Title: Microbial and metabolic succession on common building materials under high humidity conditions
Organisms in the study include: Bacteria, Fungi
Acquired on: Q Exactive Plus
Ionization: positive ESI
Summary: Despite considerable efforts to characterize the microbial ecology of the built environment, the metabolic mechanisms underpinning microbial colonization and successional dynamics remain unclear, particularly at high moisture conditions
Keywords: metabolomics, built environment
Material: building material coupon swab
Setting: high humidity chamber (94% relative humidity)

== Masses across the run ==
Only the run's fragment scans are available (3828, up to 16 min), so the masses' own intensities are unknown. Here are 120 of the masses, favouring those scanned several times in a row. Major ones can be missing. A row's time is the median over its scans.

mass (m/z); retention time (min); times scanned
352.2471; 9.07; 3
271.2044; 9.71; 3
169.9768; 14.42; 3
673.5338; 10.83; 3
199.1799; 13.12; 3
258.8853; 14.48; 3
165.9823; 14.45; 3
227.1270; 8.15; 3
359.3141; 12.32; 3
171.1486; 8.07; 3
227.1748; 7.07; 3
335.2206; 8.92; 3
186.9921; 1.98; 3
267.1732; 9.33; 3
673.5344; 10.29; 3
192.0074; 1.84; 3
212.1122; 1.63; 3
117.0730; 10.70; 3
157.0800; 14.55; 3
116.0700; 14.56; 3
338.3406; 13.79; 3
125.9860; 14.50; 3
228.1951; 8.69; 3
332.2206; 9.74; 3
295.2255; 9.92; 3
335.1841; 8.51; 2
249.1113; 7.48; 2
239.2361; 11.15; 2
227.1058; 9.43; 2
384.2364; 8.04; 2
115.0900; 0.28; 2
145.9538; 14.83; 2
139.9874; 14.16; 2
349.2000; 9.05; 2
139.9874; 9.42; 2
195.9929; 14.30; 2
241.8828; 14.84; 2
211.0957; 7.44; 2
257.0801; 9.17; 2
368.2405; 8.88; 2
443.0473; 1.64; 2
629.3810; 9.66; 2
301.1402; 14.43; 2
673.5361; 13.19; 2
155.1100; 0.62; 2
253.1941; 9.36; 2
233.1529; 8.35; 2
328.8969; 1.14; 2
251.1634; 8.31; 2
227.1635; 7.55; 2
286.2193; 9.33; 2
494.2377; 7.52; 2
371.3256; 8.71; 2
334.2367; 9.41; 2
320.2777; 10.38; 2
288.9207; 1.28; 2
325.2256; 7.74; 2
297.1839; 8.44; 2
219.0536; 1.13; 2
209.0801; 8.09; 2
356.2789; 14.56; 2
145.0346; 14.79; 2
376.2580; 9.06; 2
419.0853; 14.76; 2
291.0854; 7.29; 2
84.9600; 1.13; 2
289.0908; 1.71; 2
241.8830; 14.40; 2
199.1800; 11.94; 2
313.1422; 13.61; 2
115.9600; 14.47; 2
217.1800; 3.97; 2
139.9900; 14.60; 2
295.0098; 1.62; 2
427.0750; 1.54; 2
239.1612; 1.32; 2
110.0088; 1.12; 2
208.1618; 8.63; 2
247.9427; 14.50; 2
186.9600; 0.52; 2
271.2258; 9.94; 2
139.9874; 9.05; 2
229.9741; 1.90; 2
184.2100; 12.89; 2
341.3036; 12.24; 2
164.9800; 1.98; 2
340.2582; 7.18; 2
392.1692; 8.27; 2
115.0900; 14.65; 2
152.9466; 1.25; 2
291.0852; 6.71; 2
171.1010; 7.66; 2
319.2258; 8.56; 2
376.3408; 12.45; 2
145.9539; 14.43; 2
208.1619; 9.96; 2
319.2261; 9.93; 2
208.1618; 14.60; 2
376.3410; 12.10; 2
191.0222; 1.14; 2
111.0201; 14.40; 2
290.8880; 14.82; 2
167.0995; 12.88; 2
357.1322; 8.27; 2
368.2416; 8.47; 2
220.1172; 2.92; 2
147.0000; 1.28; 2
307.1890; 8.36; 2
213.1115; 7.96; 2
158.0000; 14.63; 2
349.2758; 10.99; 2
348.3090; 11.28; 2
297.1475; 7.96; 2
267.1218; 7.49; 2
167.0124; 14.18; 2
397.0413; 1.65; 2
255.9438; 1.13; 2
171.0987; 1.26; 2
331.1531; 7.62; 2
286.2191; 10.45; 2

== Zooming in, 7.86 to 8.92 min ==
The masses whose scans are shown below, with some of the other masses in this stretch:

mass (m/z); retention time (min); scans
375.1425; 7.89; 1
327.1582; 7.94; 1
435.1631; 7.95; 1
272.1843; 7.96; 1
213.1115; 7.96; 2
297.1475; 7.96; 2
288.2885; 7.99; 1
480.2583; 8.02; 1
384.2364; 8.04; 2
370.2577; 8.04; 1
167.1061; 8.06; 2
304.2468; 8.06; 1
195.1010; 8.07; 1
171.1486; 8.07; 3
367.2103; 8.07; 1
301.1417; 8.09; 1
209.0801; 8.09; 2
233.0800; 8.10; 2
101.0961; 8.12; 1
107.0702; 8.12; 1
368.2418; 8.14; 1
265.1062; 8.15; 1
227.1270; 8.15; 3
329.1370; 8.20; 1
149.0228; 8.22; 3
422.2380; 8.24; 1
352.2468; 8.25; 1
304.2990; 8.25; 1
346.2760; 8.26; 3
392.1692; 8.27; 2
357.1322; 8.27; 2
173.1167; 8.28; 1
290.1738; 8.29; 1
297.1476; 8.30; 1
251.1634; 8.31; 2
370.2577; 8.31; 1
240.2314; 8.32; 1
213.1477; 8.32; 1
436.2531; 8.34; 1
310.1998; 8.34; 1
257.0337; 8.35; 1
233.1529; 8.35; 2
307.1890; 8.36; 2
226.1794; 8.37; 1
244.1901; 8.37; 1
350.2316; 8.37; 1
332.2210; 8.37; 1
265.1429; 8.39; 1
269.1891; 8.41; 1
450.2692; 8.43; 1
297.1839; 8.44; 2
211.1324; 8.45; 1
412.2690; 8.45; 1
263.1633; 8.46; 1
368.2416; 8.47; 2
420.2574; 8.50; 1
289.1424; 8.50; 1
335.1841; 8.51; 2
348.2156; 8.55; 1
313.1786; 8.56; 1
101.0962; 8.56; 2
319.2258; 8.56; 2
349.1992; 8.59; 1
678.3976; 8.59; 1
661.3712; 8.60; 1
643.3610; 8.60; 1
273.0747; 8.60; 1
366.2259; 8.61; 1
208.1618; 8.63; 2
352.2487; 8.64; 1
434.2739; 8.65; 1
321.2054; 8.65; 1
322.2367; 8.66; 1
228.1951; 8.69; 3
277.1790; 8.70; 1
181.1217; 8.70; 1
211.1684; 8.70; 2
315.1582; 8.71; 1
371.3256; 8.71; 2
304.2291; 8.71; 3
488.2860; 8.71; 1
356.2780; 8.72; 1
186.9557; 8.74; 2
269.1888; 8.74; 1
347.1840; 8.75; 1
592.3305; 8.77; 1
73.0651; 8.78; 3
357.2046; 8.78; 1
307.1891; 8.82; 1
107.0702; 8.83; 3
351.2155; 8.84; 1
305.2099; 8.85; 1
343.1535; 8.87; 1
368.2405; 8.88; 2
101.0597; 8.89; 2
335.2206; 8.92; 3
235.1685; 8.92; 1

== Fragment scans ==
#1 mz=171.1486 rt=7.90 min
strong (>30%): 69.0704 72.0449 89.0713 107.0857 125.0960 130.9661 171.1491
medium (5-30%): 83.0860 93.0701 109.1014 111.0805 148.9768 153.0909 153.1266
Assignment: Composition C9H19N2O+; not identified further.
Peak formulas, by exact mass: 171.1491 C9H19N2O+ (precursor); 125.0960 C8H13O+ (loss of CH6N2); 111.0805 C7H11O+ (loss of C2H8N2); 109.1014 C8H13+ (loss of CH6N2O); 107.0857 C8H11+; 93.0701 C7H9+; 89.0713 C3H9N2O+ (loss of C6H10); 83.0860 C6H11+ (loss of C3H8N2O); 72.0449 C3H6NO+ (loss of C6H13N); 69.0704 C5H9+

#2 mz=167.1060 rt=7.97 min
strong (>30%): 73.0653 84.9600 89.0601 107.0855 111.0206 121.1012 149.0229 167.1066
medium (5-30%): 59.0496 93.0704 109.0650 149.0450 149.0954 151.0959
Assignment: Likely formula C10H14O2 ([M+H]+, ion C10H15O2+).
Peak formulas, by exact mass: 167.1066 C10H15O2+ (precursor); 149.0954 C10H13O+ (loss of H2O); 121.1012 C9H13+ (loss of CH2O2); 109.0650 C7H9O+ (loss of C3H6O); 107.0855 C8H11+ (loss of C2H4O2); 93.0704 C7H9+ (loss of C3H6O2); 73.0653 C4H9O+ (loss of C6H6O); 59.0496 C3H7O+
Chance of each structure for C10H14O2 [M+H]+: Idramantone, O=C1C2CC3CC1CC(O)(C3)C2 (0.07); Nepetalactone, CC1=COC(=O)C2C(C)CCC12 (0.05); Wine lactone, CC1=CC2OC(=O)C(C)C2CC1 (0.05); not listed (0.83)

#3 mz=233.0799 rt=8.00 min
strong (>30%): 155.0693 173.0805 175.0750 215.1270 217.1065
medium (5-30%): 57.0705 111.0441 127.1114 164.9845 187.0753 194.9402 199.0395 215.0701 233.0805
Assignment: Composition C13H13O4+; not identified further. A better scan would help confirm this.

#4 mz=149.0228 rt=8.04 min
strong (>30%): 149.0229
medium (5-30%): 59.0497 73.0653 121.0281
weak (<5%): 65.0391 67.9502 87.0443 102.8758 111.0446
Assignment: Composition C8H5O3+; not identified further. May be an in-source fragment.

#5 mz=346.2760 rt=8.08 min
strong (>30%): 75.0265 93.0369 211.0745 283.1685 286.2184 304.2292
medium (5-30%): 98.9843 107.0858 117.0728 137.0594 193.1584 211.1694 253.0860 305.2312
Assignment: Formula candidates: C19H40NO2S+, score 0.12. Neutral losses: C3H6 to 304.2292. Fragments with one fitting formula: 107.0858 C8H11+.

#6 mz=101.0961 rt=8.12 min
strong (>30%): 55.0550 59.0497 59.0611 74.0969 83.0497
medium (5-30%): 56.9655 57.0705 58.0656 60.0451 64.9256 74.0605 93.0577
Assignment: Likely formula C6H12O ([M+H]+, ion C6H13O+).

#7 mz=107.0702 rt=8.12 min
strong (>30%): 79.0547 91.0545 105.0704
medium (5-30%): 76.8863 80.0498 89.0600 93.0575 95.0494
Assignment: Composition C4H11O3+; not identified further. A better scan would help confirm this. Much of the strong signal is not assigned to this ion.

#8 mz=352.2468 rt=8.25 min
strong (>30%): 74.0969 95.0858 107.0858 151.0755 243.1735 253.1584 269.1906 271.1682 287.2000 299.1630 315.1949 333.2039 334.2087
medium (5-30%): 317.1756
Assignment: Tentative composition C20H34NO4+.
Peak formulas, by exact mass: 287.2000 C19H27O2+; 271.1682 C18H23O2+; 269.1906 C19H25O+; 253.1584 C18H21O+; 243.1735 C17H23O+; 151.0755 C9H11O2+; 107.0858 C8H11+; 95.0858 C7H11+

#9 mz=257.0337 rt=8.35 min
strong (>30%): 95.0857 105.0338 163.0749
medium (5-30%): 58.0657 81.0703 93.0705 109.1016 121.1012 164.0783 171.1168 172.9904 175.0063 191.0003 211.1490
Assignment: Fragments with one fitting formula: 93.0705 C7H9+, 81.0703 C6H9+.

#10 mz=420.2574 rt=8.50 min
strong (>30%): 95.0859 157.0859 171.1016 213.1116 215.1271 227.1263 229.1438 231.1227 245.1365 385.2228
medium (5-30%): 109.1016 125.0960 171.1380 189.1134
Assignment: Tentative composition C20H38NO8+.
Peak formulas, by exact mass: 385.2228 C20H33O7+ (loss of H2O + NH3); 245.1365 C12H21O5+; 231.1227 C11H19O5+; 229.1438 C12H21O4+; 227.1263 C12H19O4+; 215.1271 C11H19O4+; 213.1116 C11H17O4+; 189.1134 C12H15NO+•; 171.1380 C10H19O2+; 171.1016 C9H15O3+; 157.0859 C8H13O3+; 125.0960 C8H13O+; 109.1016 C8H13+; 95.0859 C7H11+

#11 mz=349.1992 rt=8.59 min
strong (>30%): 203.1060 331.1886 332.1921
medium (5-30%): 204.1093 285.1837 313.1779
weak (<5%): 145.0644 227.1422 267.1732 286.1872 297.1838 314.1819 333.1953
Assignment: Tentative composition C20H29O5+.
Peak formulas, by exact mass: 331.1886 C20H27O4+ (loss of H2O); 313.1779 C20H25O3+ (loss of 2 H2O); 285.1837 C19H25O2+ (loss of CH2O2 + H2O); 203.1060 C13H15O2+

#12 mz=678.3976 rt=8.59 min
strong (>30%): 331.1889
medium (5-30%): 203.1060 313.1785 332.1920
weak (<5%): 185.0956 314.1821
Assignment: [2M+NH4]+ of C20H26O4; a weak lead is 15-Hydroxy-7-oxodehydroabietic acid, CC(C)(O)c1ccc2c(c1)C(=O)CC1C(C)(C(=O)O)CCCC21C or something close to it. Likely class: Prenol lipids. This ion alone may not settle the call.
Peak formulas, by exact mass: 331.1889 C20H27O4+; 313.1785 C20H25O3+; 203.1060 C13H15O2+; 185.0956 C13H13O+

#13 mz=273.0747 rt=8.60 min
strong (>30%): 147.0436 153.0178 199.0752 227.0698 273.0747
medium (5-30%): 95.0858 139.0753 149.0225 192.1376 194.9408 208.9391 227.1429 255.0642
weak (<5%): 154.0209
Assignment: Tentatively Pinobanksin, O=C1c2c(O)cc(O)cc2OC(c2ccccc2)C1O (C15H12O5, [M+H]+). Likely class: Flavonoids.
Peak formulas, by exact mass: 273.0747 C15H13O5+ (precursor); 255.0642 C15H11O4+ (loss of H2O); 227.0698 C14H11O3+ (loss of CH2O2); 199.0752 C13H11O2+ (loss of C2H2O3); 153.0178 C7H5O4+; 149.0225 C8H5O3+; 147.0436 C9H7O2+
Chance of each structure for C15H12O5 [M+H]+: Pinobanksin, O=C1c2c(O)cc(O)cc2OC(c2ccccc2)C1O (0.57); 4,6,7-trihydroxy-3-phenyl-3,4-dihydrochromen-2-one, O=C1Oc2cc(O)c(O)cc2C(O)C1c1ccccc1 (0.21); Cc1cc2c(c(=O)o1)C(=O)C(O)C(c1ccccc1)O2 (0.03); not listed (0.19)

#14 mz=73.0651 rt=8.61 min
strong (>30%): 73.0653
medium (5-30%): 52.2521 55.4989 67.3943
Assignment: Composition C4H9O+; not identified further. A better scan would help confirm this.

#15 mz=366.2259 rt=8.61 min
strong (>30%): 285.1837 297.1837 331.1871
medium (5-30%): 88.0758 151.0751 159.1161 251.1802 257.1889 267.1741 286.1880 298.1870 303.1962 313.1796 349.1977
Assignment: Likely formula C20H28O5 ([M+NH4]+, ion C20H32NO5+).

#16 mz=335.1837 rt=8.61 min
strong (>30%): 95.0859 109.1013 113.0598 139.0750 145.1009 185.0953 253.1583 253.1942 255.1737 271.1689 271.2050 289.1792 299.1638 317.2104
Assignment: Likely formula C19H26O5 ([M+H]+, ion C19H27O5+).
Peak formulas, by exact mass: 299.1638 C19H23O3+ (loss of 2 H2O); 289.1792 C18H25O3+ (loss of CH2O2); 271.1689 C18H23O2+ (loss of CH2O2 + H2O); 255.1737 C18H23O+ (loss of CH4O4); 253.1583 C18H21O+; 185.0953 C13H13O+; 145.1009 C11H13+; 139.0750 C8H11O2+; 113.0598 C6H9O2+; 109.1013 C8H13+; 95.0859 C7H11+

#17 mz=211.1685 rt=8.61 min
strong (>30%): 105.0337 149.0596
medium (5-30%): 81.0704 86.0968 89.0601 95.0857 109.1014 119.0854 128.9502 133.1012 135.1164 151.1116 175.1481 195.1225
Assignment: Likely formula C13H22O2 ([M+H]+, ion C13H23O2+).

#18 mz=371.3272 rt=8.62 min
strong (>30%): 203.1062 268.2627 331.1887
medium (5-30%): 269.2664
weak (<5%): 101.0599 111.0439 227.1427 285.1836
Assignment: Composition C21H43N2O3+; not identified further. A better scan would help confirm this.
Peak formulas, by exact mass: 268.2627 C17H34NO+

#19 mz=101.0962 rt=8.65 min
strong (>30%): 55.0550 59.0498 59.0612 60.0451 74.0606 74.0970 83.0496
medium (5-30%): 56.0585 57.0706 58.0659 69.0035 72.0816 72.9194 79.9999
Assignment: Likely formula C6H12O ([M+H]+, ion C6H13O+).

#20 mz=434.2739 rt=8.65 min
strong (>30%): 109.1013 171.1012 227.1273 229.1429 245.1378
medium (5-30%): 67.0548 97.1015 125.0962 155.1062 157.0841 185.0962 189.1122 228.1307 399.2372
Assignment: Tentative composition C21H40NO8+.
Peak formulas, by exact mass: 399.2372 C21H35O7+ (loss of H2O + NH3); 245.1378 C12H21O5+; 229.1429 C12H21O4+; 227.1273 C12H19O4+; 189.1122 C9H17O4+; 185.0962 C13H13O+; 171.1012 C9H15O3+; 155.1062 C9H15O2+; 125.0962 C8H13O+; 109.1013 C8H13+; 97.1015 C7H13+; 67.0548 C5H7+

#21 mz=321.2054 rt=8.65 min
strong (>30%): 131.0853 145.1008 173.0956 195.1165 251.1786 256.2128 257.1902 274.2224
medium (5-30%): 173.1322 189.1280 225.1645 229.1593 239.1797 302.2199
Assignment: Likely formula C19H28O4 ([M+H]+, ion C19H29O4+).
Peak formulas, by exact mass: 257.1902 C18H25O+ (loss of CH2O2 + H2O); 239.1797 C18H23+; 229.1593 C16H21O+ (loss of C3H8O3); 225.1645 C17H21+; 189.1280 C13H17O+; 173.1322 C13H17+; 173.0956 C12H13O+; 145.1008 C11H13+; 131.0853 C10H11+

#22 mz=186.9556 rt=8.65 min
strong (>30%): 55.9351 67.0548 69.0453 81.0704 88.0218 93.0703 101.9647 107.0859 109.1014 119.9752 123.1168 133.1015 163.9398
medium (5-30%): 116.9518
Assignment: Reads as inorganic or metal-containing ion.

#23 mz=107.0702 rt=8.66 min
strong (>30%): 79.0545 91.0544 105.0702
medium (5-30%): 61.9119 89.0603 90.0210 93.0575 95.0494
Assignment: Composition C4H11O3+; not identified further. Much of the strong signal is not assigned to this ion.

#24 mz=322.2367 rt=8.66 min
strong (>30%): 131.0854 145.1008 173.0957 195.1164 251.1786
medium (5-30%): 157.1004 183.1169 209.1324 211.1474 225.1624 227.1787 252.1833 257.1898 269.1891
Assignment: Likely formula C19H28O3 ([M+NH4]+, ion C19H32NO3+).
Peak formulas, by exact mass: 269.1891 C19H25O+ (loss of 2 H2O + NH3); 257.1898 C18H25O+; 251.1786 C19H23+; 227.1787 C17H23+; 225.1624 C17H21+; 211.1474 C16H19+; 209.1324 C16H17+; 173.0957 C12H13O+; 157.1004 C12H13+; 145.1008 C11H13+; 131.0854 C10H11+
Chance of each structure for C19H28O3 [M+NH4]+: 7a hydroxy dhea, CC12CCC3C(C(O)C=C4CC(O)CCC43C)C1CCC2=O (0.36); CC12CCC3C(CC=C4C(O)CCCC43CO)C1CCC2=O (0.06); CC12CCC3C(CC(O)C4=CCCCC43CO)C1CCC2=O (0.05); CC12CC(O)C3C(CC=C4CC(O)CCC43C)C1CCC2=O (0.04); not listed (0.49)

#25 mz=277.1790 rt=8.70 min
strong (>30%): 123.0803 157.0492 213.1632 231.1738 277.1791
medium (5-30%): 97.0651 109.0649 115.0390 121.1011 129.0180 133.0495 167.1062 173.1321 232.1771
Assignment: Tentatively 13-Keto-8(14)-Podocarpen-18-oic acid, CC1(C(=O)O)CCCC2(C)C3CCC(=O)C=C3CCC12 (C17H24O3, [M+H]+).
Peak formulas, by exact mass: 277.1791 C17H25O3+ (precursor); 231.1738 C16H23O+ (loss of CH2O2); 213.1632 C16H21+ (loss of CH2O2 + H2O); 173.1321 C13H17+; 167.1062 C10H15O2+; 123.0803 C8H11O+; 121.1011 C9H13+; 115.0390 C5H7O3+; 109.0649 C7H9O+; 97.0651 C6H9O+
Chance of each structure for C17H24O3 [M+H]+: 13-Keto-8(14)-Podocarpen-18-oic acid, CC1(C(=O)O)CCCC2(C)C3CCC(=O)C=C3CCC12 (0.58); CC1(C(=O)O)CCC2C(CCC3=CC(=O)CCC32C)C1 (0.04); CC(C)=C1CC(C)(C(=O)O)C23CCCC12CC(=O)CC3 (0.03); not listed (0.35)

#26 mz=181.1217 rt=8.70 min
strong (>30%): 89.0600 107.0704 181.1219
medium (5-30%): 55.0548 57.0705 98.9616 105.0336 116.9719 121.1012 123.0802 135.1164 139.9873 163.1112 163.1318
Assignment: Likely formula C11H16O2 ([M+H]+, ion C11H17O2+).
Peak formulas, by exact mass: 181.1219 C11H17O2+ (precursor); 163.1112 C11H15O+ (loss of H2O); 135.1164 C10H15+ (loss of CH2O2); 123.0802 C8H11O+ (loss of C3H6O); 121.1012 C9H13+ (loss of C2H4O2); 57.0705 C4H9+; 55.0548 C4H7+
Chance of each structure for C11H16O2 [M+H]+: Dihydroactinidiolide, CC1(C)CCCC2(C)OC(=O)C=C12 (0.06); CC1=C(C)C2(C)CC(=O)OC2(C)C1 (0.05); not listed (0.89)

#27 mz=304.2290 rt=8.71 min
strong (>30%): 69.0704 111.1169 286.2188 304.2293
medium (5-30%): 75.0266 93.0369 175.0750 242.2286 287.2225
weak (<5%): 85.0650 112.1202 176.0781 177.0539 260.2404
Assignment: Formula candidates: C16H34NO2S+, score 0.34. Neutral losses: H2O to 286.2188. Fragments with one fitting formula: 111.1169 C8H15+, 69.0704 C5H9+.

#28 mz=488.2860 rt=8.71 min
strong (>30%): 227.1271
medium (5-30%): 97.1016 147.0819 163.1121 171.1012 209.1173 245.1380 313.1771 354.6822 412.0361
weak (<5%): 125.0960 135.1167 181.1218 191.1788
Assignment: Tentative composition C24H42NO9+.
Peak formulas, by exact mass: 245.1380 C12H21O5+; 227.1271 C12H19O4+; 209.1173 C12H17O3+; 191.1788 C14H23+; 181.1218 C11H17O2+; 171.1012 C9H15O3+; 163.1121 C11H15O+; 135.1167 C10H15+; 125.0960 C8H13O+; 97.1016 C7H13+

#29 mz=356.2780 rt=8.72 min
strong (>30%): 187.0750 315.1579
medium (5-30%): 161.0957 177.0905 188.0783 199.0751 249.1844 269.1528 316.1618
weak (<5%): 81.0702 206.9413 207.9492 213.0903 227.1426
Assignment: Tentative composition C20H38NO4+. A better scan would help confirm this.

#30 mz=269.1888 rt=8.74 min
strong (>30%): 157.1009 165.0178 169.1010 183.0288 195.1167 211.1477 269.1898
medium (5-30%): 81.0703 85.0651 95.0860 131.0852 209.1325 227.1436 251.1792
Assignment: Comes out with scan 24, and together they fit one molecule, C19H28O3, as [M+NH4]+ there and [M+H-2H2O]+ here. That would make the ion C19H25O+.
Peak formulas, by exact mass: 269.1898 C19H25O+ (precursor); 251.1792 C19H23+ (loss of H2O); 227.1436 C16H19O+ (loss of C3H6); 211.1477 C16H19+ (loss of C3H6O); 209.1325 C16H17+ (loss of C3H8O); 195.1167 C15H15+ (loss of C4H10O); 169.1010 C13H13+; 157.1009 C12H13+; 131.0852 C10H11+; 95.0860 C7H11+; 85.0651 C5H9O+; 81.0703 C6H9+

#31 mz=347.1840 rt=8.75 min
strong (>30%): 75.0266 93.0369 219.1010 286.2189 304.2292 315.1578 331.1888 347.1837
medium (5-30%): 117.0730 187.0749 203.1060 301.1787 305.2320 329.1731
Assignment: Tentative composition C20H27O5+.

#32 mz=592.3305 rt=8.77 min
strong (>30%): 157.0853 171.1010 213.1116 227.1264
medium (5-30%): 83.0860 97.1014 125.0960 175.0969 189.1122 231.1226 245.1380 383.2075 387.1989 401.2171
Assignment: Tentative composition C28H50NO12+.
Peak formulas, by exact mass: 401.2171 C20H33O8+; 387.1989 C19H31O8+; 383.2075 C20H31O7+; 245.1380 C12H21O5+; 231.1226 C11H19O5+; 227.1264 C12H19O4+; 213.1116 C11H17O4+; 189.1122 C9H17O4+; 175.0969 C8H15O4+; 171.1010 C9H15O3+; 157.0853 C8H13O3+; 125.0960 C8H13O+; 97.1014 C7H13+; 83.0860 C6H11+

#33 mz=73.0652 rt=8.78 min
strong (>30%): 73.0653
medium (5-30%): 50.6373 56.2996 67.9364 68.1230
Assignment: Tentative composition C4H9O+. May be an in-source fragment.

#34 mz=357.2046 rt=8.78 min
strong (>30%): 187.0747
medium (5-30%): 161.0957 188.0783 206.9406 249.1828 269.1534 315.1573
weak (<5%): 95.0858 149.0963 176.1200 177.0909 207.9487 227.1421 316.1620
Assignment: Tentative composition C22H29O4+. A better scan would help confirm this.
Peak formulas, by exact mass: 315.1573 C19H23O4+ (loss of C3H6); 269.1534 C18H21O2+ (loss of C4H8O2); 187.0747 C12H11O2+; 177.0909 C11H13O2+; 161.0957 C11H13O+

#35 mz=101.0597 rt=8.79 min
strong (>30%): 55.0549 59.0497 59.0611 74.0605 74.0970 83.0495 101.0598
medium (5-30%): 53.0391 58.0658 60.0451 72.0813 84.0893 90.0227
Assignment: Composition C5H9O2+; not identified further.

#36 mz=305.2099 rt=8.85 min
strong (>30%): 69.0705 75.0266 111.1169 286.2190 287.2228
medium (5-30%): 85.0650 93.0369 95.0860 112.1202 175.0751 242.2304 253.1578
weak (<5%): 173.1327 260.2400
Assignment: Tentative composition C19H29O3+. A better scan would help confirm this.

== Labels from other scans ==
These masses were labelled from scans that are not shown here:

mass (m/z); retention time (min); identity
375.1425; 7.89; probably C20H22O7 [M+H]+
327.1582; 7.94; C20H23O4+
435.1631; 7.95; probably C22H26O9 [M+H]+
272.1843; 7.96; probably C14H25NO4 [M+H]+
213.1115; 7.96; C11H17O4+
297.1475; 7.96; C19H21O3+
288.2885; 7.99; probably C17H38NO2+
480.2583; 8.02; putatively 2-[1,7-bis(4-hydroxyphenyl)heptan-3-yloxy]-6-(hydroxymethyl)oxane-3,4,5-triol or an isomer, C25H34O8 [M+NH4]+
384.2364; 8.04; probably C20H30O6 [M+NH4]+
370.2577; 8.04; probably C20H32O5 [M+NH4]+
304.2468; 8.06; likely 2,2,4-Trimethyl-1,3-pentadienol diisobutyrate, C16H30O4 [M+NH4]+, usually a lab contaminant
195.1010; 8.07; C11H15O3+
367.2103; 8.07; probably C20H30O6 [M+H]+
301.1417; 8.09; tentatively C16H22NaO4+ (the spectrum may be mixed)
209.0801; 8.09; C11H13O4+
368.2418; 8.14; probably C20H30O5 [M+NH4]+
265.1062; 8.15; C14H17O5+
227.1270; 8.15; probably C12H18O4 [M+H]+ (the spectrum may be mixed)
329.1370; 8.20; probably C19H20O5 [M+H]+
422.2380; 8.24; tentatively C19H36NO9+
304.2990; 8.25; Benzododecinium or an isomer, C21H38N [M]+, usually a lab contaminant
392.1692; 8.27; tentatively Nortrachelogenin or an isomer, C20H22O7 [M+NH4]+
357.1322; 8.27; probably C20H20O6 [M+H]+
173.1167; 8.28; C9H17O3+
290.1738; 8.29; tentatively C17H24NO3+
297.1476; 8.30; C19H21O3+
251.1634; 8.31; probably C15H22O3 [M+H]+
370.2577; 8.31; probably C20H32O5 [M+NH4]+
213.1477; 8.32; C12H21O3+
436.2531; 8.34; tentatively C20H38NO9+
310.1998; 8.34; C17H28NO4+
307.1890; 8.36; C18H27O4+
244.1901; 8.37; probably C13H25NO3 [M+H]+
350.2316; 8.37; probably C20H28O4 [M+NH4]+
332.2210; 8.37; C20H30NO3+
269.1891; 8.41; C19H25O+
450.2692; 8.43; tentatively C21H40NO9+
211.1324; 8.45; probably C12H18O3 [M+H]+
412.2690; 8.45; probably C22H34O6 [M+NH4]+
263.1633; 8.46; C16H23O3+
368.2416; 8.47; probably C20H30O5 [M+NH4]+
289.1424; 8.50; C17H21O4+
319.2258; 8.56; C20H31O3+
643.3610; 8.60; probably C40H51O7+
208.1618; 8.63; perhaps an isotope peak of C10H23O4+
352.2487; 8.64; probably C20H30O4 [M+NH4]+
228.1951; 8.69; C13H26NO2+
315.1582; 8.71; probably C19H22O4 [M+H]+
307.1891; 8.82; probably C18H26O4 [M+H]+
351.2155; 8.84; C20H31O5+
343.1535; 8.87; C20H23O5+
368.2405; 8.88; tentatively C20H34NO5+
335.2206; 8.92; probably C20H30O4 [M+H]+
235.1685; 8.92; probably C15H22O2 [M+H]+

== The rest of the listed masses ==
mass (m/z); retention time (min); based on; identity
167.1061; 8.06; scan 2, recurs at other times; probably C10H14O2 [M+H]+ (perhaps background, or a peak's tail)
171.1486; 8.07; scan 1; C9H19N2O+
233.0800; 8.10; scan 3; probably C13H13O4+
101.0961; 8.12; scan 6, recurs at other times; probably C6H12O [M+H]+ (perhaps background, or a peak's tail)
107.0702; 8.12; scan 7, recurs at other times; probably C4H11O3+ (the spectrum may be mixed) (perhaps background, or a peak's tail)
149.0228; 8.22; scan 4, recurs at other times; probably C8H5O3+ (perhaps background, or a peak's tail)
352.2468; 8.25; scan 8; tentatively C20H34NO4+
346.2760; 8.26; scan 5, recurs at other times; unassigned (perhaps background, or a peak's tail)
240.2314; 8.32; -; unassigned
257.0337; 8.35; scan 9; unassigned
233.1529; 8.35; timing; probably [M+H-H2O]+ of the molecule that gives 251.1634 (C15H22O3)
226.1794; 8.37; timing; probably [M+H-H2O]+ of the molecule that gives 244.1901 (C13H25NO3)
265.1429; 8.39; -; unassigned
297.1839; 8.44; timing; probably [M+H-2H2O]+ of the molecule that gives 350.2316 (C20H28O4)
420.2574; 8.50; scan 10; tentatively C20H38NO8+
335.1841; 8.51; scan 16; probably C19H26O5 [M+H]+
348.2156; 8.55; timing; probably [M+NH4]+ of the molecule that gives 678.3976 (tentatively 15-Hydroxy-7-oxodehydroabietic acid or an isomer)
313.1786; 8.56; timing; probably [M+H-H2O]+ of the molecule that gives 678.3976 (tentatively 15-Hydroxy-7-oxodehydroabietic acid or an isomer)
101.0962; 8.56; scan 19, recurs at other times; probably C6H12O [M+H]+ (perhaps background, or a peak's tail)
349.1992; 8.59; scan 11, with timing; probably [M+H]+ of the molecule that gives 366.2259 (C20H28O5)
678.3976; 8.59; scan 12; tentatively 15-Hydroxy-7-oxodehydroabietic acid or an isomer, C20H26O4 [2M+NH4]+
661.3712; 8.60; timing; probably [2M+H]+ of the molecule that gives 678.3976 (tentatively 15-Hydroxy-7-oxodehydroabietic acid or an isomer)
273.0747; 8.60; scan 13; tentatively Pinobanksin, C15H12O5 [M+H]+
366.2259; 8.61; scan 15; probably C20H28O5 [M+NH4]+
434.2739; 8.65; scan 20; tentatively C21H40NO8+
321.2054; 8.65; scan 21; probably C19H28O4 [M+H]+
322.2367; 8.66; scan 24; probably C19H28O3 [M+NH4]+
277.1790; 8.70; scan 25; tentatively 13-Keto-8(14)-Podocarpen-18-oic acid, C17H24O3 [M+H]+
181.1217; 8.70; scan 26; probably C11H16O2 [M+H]+
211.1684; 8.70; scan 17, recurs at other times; probably C13H22O2 [M+H]+ (perhaps background, or a peak's tail)
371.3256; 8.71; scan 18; probably C21H43N2O3+
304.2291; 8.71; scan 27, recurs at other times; unassigned (perhaps background, or a peak's tail)
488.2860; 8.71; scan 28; tentatively C24H42NO9+
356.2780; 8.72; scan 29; tentatively C20H38NO4+
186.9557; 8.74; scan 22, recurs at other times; probably an inorganic or metal-containing ion (perhaps background, or a peak's tail)
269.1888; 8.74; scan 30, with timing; probably [M+H-2H2O]+ of the molecule that gives 322.2367 (C19H28O3)
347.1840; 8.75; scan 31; tentatively C20H27O5+
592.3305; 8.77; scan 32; tentatively C28H50NO12+
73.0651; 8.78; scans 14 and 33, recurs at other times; probably C4H9O+ (perhaps background, or a peak's tail)
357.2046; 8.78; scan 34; tentatively C22H29O4+
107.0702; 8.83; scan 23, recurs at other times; probably C4H11O3+ (the spectrum may be mixed) (perhaps background, or a peak's tail)
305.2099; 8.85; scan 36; tentatively C19H29O3+
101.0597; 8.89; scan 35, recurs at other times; probably C5H9O2+ (perhaps background, or a peak's tail)

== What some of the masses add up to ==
- At 8.31 min, 2 masses probably come from one molecule, C15H22O3: 251.1634 [M+H]+ and 233.1529 [M+H-H2O]+.
- At 8.37 min, 2 masses probably come from one molecule, C13H25NO3: 244.1901 [M+H]+ and 226.1794 [M+H-H2O]+.
- At 8.37 min, 2 masses probably come from one molecule, C20H28O4: 350.2316 [M+NH4]+ and 297.1839 [M+H-2H2O]+.
- At 8.59 min, 4 masses probably come from one molecule, tentatively 15-Hydroxy-7-oxodehydroabietic acid or an isomer (C20H26O4): 678.3976 [2M+NH4]+, 348.2156 [M+NH4]+, 313.1786 [M+H-H2O]+ and 661.3712 [2M+H]+.
- At 8.61 min, 2 masses probably come from one molecule, C20H28O5: 366.2259 [M+NH4]+ and 349.1992 [M+H]+.
- At 8.66 min, 2 masses probably come from one molecule, C19H28O3: 322.2367 [M+NH4]+ and 269.1888 [M+H-2H2O]+.